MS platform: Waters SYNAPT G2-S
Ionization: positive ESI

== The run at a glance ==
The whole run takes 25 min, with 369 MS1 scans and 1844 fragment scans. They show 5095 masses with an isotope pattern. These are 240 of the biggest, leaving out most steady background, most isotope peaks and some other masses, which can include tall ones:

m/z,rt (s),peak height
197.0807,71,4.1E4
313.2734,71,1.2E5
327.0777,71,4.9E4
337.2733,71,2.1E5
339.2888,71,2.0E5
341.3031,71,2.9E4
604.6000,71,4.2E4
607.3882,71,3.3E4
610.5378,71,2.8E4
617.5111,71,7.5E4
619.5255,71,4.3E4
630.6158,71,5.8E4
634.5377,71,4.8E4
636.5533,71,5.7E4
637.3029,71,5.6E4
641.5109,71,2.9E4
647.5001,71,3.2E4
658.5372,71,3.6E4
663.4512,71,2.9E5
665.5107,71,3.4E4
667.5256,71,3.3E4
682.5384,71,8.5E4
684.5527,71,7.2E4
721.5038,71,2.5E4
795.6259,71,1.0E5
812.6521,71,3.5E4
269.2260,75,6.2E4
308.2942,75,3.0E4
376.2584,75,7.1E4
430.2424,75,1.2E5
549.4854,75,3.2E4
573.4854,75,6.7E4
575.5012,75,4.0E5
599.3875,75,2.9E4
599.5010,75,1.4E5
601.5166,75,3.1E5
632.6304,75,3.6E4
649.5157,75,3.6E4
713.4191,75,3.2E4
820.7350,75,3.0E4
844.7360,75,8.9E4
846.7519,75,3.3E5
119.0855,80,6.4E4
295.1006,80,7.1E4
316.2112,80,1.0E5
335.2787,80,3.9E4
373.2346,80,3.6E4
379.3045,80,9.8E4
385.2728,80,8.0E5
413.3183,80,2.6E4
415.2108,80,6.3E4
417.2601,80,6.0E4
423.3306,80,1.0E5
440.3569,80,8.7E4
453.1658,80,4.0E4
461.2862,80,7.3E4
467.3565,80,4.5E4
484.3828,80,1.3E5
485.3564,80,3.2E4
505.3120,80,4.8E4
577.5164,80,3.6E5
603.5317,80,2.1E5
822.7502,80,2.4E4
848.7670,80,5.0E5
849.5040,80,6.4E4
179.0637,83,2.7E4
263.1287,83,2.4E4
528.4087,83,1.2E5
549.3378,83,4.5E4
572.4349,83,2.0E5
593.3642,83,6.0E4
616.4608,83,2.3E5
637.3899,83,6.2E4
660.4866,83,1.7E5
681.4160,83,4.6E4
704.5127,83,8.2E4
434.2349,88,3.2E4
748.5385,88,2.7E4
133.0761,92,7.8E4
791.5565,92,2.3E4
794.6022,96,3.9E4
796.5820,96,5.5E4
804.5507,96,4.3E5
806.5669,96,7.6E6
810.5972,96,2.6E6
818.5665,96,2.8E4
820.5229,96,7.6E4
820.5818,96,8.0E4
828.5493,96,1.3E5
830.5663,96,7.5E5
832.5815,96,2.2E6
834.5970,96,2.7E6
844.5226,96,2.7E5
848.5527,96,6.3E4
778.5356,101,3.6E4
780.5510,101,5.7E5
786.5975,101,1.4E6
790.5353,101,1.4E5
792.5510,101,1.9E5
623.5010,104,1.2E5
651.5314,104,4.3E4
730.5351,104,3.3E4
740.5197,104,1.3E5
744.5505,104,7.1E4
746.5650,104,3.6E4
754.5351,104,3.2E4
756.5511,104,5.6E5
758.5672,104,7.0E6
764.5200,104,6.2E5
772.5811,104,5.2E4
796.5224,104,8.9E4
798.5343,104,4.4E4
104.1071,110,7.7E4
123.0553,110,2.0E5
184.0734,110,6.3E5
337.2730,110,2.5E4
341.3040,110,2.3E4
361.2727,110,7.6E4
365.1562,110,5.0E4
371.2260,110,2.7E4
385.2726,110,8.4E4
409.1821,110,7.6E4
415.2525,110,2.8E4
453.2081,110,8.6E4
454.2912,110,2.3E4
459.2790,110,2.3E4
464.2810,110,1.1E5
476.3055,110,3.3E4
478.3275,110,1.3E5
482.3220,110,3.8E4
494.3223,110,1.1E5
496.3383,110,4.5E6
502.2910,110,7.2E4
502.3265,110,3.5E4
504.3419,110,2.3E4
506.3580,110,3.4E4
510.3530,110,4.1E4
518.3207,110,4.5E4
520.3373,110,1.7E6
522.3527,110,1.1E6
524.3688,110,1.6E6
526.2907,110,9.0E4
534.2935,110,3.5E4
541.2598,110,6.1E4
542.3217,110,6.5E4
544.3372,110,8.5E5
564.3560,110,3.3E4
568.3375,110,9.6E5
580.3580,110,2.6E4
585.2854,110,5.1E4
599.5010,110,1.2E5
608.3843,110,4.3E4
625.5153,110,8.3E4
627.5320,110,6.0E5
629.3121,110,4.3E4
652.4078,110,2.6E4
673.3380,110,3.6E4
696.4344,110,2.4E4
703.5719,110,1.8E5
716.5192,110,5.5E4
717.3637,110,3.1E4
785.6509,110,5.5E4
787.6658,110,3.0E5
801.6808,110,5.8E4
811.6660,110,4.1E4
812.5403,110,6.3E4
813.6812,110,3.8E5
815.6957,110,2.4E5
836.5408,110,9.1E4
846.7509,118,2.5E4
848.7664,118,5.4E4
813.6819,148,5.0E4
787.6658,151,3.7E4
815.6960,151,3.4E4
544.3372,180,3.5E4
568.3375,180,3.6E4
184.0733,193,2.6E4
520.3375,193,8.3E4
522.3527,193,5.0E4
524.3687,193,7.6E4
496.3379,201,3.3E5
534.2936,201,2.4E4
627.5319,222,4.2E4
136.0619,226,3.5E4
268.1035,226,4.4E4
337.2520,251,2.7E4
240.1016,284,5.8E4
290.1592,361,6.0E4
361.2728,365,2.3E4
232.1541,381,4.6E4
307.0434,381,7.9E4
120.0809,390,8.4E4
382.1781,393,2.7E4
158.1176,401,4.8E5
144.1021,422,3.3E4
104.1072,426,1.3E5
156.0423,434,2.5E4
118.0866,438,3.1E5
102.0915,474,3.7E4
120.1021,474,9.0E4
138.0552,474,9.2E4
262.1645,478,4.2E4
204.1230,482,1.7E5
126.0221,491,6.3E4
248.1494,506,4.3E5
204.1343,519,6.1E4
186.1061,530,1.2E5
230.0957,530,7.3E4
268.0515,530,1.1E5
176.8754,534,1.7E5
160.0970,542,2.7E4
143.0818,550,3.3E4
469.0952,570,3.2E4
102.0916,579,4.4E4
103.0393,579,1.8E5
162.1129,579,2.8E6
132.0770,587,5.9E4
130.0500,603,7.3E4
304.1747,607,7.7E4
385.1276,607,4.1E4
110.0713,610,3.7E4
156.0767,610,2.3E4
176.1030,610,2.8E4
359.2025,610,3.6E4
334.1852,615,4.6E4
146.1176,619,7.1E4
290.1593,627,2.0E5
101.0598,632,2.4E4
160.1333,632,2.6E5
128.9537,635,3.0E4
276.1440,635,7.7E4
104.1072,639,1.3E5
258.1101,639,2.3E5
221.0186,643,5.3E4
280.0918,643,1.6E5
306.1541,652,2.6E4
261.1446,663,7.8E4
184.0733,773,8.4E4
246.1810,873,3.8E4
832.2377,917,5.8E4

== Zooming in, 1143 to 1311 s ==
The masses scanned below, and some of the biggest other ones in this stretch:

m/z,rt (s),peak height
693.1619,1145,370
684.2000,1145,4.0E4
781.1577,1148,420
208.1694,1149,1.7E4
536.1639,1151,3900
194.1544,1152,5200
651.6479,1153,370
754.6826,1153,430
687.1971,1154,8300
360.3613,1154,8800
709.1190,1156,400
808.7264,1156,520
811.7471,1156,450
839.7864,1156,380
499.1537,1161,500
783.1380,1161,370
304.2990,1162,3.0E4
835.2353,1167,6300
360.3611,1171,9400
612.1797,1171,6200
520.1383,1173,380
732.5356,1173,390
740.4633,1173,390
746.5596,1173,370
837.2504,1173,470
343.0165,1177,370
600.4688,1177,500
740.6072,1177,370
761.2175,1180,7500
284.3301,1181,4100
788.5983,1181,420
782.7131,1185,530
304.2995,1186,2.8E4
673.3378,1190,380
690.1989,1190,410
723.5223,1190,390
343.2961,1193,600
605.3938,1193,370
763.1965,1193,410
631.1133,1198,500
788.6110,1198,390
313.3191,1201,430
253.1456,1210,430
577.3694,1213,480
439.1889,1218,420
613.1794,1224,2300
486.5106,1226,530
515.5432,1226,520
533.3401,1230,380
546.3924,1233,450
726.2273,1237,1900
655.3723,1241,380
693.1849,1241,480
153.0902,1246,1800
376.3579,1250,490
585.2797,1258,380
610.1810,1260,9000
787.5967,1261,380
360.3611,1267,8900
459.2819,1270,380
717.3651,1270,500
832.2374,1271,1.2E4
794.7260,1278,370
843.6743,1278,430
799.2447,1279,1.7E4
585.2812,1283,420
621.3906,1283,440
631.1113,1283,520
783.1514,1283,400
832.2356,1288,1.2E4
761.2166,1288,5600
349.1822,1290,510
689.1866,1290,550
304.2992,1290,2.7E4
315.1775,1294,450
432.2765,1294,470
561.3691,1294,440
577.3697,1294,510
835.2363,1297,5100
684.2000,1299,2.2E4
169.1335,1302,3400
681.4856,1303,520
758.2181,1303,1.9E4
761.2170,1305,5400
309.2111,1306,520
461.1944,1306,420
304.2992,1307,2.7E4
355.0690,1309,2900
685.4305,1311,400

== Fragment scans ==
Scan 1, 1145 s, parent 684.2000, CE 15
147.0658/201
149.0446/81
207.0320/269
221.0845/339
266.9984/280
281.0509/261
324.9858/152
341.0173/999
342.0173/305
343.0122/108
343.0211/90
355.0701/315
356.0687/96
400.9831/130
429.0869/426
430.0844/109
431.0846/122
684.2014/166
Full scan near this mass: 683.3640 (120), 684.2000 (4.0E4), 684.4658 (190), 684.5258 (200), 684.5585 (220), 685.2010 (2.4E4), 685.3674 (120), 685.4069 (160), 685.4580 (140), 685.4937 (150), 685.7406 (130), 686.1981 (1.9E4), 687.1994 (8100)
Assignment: By mass alone: 149.0446 C5H9O5+, 147.0658 C6H11O4+. Formula: undetermined. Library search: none.

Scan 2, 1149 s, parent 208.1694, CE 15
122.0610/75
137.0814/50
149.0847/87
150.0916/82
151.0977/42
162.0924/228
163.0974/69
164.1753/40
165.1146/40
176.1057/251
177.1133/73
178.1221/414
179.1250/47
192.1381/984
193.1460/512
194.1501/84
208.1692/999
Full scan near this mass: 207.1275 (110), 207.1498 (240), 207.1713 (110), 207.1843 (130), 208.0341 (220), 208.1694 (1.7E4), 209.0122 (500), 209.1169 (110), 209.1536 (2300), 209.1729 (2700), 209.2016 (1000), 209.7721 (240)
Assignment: Ion formula probably C13H22NO+. Estimated probability 0.57.
Peaks:
  208.1692 = C13H22NO+ (precursor)
  193.1460 = C12H19NO+•
  192.1381 = C12H18NO+
  178.1221 = C11H16NO+
  150.0916 = C9H12NO+
  122.0610 = C7H8NO+
Chance of each structure for C13H21NO [M+H]+:
  CC(C)(C)c1ccc(O)c(C(C)(C)C)n1 (in silico), p=13%
  something else, p=87%

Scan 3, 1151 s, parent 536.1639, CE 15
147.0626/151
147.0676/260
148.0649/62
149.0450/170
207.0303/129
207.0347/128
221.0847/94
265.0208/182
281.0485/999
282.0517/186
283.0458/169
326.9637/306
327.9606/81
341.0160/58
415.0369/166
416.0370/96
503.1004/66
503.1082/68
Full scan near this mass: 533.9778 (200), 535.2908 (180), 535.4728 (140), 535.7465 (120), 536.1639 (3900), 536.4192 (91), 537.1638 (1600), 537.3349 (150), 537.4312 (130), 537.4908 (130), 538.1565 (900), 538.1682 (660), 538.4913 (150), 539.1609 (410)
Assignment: Likely siloxane background ion. Estimated probability 0.95.

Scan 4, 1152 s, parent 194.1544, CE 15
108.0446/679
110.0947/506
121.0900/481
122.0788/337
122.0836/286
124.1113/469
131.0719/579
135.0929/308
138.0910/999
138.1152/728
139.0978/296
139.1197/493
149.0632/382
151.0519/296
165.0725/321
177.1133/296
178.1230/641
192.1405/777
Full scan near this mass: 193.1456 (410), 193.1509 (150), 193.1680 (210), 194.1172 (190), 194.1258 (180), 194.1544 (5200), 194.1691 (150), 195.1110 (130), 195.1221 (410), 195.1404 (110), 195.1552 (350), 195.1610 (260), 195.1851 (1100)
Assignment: By mass alone: 139.0978 C6H11N4+, 108.0446 C6H6NO+. Formula: undetermined. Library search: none.

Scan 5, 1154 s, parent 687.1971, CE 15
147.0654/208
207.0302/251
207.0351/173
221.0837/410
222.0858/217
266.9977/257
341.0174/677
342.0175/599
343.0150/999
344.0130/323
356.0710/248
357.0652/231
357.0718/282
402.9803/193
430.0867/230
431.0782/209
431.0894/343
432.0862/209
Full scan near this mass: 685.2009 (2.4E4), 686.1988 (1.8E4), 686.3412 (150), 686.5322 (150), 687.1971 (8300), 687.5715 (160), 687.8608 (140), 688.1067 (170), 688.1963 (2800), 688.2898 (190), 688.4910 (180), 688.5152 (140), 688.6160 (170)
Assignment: By mass alone: 147.0654 C6H11O4+. Formula: undetermined. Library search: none.

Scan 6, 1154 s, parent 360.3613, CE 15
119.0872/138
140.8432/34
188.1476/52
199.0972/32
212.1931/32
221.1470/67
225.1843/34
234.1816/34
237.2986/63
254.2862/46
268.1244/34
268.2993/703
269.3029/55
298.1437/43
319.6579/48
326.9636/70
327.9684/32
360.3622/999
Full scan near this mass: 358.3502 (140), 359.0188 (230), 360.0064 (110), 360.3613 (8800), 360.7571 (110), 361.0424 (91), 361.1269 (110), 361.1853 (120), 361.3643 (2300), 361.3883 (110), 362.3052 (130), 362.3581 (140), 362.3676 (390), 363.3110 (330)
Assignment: Ion formula C25H46N+; adduct and structure open.

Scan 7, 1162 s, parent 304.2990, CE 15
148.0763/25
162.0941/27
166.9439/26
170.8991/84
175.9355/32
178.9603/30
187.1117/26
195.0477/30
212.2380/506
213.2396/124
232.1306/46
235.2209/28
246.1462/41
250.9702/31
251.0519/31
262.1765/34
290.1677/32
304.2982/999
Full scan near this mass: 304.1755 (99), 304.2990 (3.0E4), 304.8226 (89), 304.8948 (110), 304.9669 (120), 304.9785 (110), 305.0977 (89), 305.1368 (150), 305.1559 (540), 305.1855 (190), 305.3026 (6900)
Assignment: Formula candidates: C21H38N+ 0.09. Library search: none.

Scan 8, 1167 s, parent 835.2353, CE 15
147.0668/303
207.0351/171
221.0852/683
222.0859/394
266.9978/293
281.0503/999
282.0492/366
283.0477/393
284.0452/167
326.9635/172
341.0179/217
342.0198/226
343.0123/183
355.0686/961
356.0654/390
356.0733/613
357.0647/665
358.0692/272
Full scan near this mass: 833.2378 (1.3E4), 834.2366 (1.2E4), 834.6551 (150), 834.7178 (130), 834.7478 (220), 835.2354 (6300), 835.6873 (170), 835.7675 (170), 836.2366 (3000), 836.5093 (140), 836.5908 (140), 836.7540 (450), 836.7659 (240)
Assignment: By mass alone: 147.0668 C7H7N4+. Formula: undetermined. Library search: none.

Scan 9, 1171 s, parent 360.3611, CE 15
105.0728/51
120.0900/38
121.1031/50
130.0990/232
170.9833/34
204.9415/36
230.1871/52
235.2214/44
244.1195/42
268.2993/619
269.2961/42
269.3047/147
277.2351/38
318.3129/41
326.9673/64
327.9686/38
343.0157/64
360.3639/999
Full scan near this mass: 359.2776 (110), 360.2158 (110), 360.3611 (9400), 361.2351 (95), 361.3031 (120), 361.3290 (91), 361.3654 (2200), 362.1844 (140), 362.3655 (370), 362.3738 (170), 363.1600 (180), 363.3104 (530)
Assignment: Ion formula C25H46N+; adduct and structure open.

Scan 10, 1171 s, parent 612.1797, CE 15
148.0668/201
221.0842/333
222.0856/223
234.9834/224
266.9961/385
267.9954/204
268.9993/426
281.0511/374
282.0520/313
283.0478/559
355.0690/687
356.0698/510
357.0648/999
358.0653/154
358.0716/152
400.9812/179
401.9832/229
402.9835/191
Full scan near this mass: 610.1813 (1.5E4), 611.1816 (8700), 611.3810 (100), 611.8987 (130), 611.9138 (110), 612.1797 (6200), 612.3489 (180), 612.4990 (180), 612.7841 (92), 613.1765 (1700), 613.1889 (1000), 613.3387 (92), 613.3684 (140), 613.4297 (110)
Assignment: Formula: undetermined. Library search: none.

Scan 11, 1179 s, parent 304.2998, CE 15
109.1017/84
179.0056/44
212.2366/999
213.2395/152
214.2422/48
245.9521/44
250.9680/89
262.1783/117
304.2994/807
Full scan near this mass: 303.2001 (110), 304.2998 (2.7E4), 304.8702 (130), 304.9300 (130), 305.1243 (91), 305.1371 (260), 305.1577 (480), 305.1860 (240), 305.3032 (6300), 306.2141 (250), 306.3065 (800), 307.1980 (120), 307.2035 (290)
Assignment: Ion formula C21H38N+; adduct and structure open. This scan alone may not settle the call.

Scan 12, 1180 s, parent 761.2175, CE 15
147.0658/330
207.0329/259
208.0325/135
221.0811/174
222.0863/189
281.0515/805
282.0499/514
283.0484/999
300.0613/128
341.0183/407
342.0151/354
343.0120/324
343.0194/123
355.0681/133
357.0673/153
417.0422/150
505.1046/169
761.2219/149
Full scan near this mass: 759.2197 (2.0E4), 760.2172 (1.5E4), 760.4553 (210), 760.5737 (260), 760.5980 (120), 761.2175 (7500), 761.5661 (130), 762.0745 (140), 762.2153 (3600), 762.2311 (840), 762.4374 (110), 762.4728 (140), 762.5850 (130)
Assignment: By mass alone: 147.0658 C6H11O4+. Formula: undetermined. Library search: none.

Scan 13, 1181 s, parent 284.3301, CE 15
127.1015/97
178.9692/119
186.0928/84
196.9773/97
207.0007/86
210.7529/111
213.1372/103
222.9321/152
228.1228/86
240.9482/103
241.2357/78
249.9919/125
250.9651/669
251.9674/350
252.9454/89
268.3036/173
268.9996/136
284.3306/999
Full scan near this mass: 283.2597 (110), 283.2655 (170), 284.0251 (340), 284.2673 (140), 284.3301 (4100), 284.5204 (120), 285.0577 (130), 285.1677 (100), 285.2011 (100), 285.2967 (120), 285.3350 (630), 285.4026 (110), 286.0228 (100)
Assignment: Ion formula probably C19H42N+. Some main peaks are unassigned, so the spectrum may be mixed.

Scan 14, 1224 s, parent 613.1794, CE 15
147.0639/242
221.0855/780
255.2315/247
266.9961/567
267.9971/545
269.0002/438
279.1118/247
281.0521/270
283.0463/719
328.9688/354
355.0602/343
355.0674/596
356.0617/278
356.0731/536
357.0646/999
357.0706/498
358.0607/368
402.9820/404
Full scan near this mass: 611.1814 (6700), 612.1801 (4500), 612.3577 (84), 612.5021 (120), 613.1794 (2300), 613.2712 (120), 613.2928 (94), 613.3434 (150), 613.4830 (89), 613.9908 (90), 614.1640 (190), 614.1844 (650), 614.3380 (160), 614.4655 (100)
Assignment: Formula: undetermined. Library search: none.

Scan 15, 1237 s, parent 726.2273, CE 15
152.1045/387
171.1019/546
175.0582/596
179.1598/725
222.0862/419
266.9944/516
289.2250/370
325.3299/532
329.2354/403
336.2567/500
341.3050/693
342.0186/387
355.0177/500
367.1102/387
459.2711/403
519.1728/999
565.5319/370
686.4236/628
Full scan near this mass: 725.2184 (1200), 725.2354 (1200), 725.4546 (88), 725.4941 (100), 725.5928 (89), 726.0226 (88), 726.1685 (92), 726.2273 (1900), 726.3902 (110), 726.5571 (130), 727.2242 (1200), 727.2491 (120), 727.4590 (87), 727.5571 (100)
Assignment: Ion formula probably C33H41O18+. The selected precursor is its M+1 isotope peak. The spectrum may be mixed.

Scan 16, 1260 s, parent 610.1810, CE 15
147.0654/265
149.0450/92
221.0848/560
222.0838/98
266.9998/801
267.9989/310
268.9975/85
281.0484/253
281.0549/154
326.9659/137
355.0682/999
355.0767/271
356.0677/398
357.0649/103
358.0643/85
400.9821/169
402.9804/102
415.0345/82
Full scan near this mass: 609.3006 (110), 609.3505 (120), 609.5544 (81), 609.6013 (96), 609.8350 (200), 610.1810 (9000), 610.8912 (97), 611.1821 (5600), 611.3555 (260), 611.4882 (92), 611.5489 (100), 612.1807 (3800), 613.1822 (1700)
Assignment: By mass alone: 149.0450 C5H9O5+, 147.0654 C6H11O4+. Formula: undetermined. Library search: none.

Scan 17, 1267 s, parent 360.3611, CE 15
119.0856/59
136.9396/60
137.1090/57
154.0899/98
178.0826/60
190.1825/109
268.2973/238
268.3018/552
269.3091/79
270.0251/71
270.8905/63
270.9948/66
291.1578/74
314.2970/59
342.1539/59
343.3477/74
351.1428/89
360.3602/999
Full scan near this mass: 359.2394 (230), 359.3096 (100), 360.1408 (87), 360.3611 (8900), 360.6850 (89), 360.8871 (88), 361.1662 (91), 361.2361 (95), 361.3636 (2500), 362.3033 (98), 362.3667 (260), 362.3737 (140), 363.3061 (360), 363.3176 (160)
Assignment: By mass alone: 119.0856 C9H11+. Formula: undetermined. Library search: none.

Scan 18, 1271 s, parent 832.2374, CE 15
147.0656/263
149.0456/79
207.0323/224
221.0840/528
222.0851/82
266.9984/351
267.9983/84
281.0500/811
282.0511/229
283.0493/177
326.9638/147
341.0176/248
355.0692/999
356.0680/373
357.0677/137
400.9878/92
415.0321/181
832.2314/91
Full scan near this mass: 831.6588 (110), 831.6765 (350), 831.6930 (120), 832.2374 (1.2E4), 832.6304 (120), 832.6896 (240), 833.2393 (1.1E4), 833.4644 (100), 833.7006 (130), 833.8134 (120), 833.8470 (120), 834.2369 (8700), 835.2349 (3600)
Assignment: By mass alone: 149.0456 C6H5N4O+, 147.0656 C6H11O4+. Formula: undetermined. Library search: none.

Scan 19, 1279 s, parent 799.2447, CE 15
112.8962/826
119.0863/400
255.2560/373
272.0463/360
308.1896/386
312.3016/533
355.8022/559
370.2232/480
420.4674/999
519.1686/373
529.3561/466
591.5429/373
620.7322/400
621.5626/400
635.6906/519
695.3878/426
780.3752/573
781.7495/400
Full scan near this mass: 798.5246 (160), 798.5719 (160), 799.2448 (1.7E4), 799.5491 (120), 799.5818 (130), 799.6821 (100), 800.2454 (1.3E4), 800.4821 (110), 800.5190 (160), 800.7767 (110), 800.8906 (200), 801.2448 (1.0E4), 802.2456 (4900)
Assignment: Formula: undetermined. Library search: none.

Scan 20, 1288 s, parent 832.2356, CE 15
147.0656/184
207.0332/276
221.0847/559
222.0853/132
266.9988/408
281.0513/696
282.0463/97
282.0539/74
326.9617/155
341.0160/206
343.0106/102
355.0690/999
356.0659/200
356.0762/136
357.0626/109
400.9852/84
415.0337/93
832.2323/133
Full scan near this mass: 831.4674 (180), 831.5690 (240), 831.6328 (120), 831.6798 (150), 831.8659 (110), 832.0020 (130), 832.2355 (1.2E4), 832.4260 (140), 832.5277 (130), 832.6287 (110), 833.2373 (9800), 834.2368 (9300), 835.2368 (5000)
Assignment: By mass alone: 147.0656 C6H11O4+. Formula: undetermined. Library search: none.

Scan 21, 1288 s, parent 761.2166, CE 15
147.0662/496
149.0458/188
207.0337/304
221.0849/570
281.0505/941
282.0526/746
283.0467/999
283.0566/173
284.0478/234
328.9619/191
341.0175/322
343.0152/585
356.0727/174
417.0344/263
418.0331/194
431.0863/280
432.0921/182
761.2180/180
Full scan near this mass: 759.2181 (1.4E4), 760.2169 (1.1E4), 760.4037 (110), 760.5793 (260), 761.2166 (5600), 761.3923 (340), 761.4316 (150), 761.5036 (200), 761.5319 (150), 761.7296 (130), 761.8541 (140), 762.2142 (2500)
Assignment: Likely siloxane background ion. This scan alone may not settle the call. Estimated probability 0.93.

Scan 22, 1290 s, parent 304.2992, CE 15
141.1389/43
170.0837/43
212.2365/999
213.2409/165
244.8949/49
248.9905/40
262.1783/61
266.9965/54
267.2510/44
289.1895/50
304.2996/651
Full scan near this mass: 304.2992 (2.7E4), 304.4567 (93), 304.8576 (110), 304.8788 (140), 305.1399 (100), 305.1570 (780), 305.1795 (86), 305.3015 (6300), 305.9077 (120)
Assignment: Ion formula probably C21H38N+.

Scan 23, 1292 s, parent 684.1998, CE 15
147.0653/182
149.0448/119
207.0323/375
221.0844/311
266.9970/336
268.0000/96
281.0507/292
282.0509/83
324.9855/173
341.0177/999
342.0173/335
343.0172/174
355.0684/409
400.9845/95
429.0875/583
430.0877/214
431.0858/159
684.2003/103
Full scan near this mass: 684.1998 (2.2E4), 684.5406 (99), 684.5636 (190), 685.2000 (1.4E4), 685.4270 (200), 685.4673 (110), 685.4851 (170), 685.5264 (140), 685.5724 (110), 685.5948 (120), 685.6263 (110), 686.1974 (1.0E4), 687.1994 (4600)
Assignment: By mass alone: 149.0448 C5H9O5+, 147.0653 C6H11O4+. Formula: undetermined. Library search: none.

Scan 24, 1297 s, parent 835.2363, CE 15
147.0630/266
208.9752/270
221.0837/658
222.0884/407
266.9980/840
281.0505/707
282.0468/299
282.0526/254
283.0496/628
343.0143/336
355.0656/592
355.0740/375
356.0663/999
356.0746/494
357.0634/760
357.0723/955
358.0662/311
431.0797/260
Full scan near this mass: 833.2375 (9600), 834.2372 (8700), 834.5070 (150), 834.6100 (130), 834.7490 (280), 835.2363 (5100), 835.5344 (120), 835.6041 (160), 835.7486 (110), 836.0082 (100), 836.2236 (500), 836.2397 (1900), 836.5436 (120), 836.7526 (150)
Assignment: Likely siloxane background ion. This scan alone may not settle the call. Estimated probability 0.93.

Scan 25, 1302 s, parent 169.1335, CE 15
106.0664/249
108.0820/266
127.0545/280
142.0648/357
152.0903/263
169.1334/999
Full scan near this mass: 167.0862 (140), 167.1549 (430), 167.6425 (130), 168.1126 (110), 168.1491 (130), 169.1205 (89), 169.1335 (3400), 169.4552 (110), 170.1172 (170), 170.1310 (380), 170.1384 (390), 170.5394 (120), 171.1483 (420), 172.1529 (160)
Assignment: Ion formula probably C9H17N2O+. This scan alone may not settle the call.

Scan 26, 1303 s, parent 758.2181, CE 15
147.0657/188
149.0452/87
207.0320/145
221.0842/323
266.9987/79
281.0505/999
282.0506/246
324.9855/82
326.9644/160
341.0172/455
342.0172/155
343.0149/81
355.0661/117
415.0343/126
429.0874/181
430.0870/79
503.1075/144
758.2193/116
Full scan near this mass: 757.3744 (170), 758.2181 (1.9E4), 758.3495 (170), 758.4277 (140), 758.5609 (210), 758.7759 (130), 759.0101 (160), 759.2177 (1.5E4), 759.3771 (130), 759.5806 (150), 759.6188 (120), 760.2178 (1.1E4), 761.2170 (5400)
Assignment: By mass alone: 149.0452 C5H9O5+, 147.0657 C6H11O4+. Formula: undetermined. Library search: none.

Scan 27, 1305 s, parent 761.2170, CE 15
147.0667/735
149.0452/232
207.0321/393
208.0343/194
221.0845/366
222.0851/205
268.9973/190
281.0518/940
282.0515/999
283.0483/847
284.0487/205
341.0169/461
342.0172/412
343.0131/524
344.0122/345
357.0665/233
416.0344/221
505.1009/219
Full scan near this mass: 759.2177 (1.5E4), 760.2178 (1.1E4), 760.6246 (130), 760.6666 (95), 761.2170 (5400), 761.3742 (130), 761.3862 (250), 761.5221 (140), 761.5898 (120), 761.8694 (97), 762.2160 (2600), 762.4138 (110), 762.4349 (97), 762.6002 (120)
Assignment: By mass alone: 147.0667 C7H7N4+. Formula: undetermined. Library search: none.

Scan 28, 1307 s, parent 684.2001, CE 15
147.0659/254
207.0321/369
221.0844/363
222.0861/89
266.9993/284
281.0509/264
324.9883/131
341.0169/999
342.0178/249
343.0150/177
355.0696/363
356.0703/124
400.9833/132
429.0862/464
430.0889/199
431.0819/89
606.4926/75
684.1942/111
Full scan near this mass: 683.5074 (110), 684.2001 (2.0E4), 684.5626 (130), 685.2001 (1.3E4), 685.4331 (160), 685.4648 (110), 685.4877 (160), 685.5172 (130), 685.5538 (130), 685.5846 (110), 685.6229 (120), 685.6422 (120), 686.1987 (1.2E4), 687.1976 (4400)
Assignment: By mass alone: 147.0659 C6H11O4+. Formula: undetermined. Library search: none.

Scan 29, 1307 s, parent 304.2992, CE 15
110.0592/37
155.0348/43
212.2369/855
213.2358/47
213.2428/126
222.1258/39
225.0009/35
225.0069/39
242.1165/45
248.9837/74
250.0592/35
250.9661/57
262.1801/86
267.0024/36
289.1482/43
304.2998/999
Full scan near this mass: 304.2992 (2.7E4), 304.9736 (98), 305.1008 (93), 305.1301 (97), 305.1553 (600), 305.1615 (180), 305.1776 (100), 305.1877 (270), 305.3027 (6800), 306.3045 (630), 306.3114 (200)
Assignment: [M]+ of C21H38N: Benzododecinium, CCCCCCCCCCCC[N+](C)(C)Cc1ccccc1, or an isomer much like it. Estimated probability 0.92. Likely class: Benzene and substituted derivatives. This scan alone may not settle the call.
Peaks:
  304.2998 = C21H38N+ (precursor)
  212.2369 = C14H30N+

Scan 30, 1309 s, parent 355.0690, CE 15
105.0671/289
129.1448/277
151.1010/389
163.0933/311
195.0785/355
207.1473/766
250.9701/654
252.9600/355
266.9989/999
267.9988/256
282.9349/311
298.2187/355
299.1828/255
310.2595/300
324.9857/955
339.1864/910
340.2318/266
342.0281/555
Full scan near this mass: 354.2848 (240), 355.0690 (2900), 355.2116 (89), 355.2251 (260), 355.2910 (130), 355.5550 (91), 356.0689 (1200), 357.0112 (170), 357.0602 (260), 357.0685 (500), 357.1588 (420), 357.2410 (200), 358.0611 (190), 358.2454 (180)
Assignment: Formula: undetermined. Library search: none.

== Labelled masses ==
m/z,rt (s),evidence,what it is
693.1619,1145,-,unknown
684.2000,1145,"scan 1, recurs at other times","unknown (perhaps background, or a peak's tail)"
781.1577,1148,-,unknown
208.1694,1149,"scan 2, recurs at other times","tentatively C13H22NO+ (perhaps background, or a peak's tail)"
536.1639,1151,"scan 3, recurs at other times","probably a siloxane background ion (perhaps background, or a peak's tail)"
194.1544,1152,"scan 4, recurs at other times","unknown (perhaps background, or a peak's tail)"
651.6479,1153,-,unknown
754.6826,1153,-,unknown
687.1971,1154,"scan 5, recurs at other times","unknown (perhaps background, or a peak's tail)"
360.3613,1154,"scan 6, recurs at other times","probably C25H46N+ (perhaps background, or a peak's tail)"
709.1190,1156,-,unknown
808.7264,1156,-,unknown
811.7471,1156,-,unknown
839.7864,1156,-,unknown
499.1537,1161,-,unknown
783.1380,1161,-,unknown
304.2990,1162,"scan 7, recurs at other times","unknown (perhaps background, or a peak's tail)"
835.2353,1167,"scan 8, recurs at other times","unknown (perhaps background, or a peak's tail)"
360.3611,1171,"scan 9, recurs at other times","probably C25H46N+ (perhaps background, or a peak's tail)"
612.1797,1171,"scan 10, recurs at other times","unknown (perhaps background, or a peak's tail)"
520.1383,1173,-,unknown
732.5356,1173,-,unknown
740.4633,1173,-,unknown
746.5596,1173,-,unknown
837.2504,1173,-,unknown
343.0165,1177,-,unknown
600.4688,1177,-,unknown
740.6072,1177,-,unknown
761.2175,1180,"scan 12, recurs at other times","unknown (perhaps background, or a peak's tail)"
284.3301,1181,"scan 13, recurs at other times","tentatively C19H42N+ (the spectrum may be mixed) (perhaps background, or a peak's tail)"
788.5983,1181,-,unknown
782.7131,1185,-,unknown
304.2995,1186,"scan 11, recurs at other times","probably C21H38N+ (perhaps background, or a peak's tail)"
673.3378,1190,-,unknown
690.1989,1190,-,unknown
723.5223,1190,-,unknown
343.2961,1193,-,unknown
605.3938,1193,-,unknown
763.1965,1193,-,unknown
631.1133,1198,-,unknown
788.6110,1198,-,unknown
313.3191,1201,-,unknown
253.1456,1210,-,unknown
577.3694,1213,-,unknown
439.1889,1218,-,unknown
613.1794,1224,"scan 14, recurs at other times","unknown (perhaps background, or a peak's tail)"
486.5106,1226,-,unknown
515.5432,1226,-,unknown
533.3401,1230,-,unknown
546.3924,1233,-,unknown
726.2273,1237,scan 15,perhaps an isotope peak of C33H41O18+
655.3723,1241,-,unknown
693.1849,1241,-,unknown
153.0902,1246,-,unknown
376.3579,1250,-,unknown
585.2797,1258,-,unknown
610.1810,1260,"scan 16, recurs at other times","unknown (perhaps background, or a peak's tail)"
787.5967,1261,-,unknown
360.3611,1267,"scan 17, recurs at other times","unknown (perhaps background, or a peak's tail)"
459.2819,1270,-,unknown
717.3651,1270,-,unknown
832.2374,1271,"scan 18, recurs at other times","unknown (perhaps background, or a peak's tail)"
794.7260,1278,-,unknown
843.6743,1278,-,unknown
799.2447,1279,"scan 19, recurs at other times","unknown (perhaps background, or a peak's tail)"
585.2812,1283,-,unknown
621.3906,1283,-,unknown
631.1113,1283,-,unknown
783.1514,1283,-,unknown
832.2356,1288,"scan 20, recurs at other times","unknown (perhaps background, or a peak's tail)"
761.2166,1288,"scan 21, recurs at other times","probably a siloxane background ion (perhaps background, or a peak's tail)"
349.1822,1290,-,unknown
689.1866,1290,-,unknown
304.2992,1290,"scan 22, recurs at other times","tentatively C21H38N+ (perhaps background, or a peak's tail)"
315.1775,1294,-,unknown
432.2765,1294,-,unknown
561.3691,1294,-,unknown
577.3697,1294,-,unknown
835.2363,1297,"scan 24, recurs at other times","probably a siloxane background ion (perhaps background, or a peak's tail)"
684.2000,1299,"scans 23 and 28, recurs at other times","unknown (perhaps background, or a peak's tail)"
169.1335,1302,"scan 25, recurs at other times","tentatively C9H17N2O+ (perhaps background, or a peak's tail)"
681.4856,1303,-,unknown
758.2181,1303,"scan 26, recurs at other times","unknown (perhaps background, or a peak's tail)"
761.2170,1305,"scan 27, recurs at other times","unknown (perhaps background, or a peak's tail)"
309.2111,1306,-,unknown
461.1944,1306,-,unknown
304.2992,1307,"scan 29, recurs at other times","likely Benzododecinium or an isomer, C21H38N [M]+, usually a lab contaminant (perhaps background, or a peak's tail)"
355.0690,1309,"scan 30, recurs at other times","unknown (perhaps background, or a peak's tail)"
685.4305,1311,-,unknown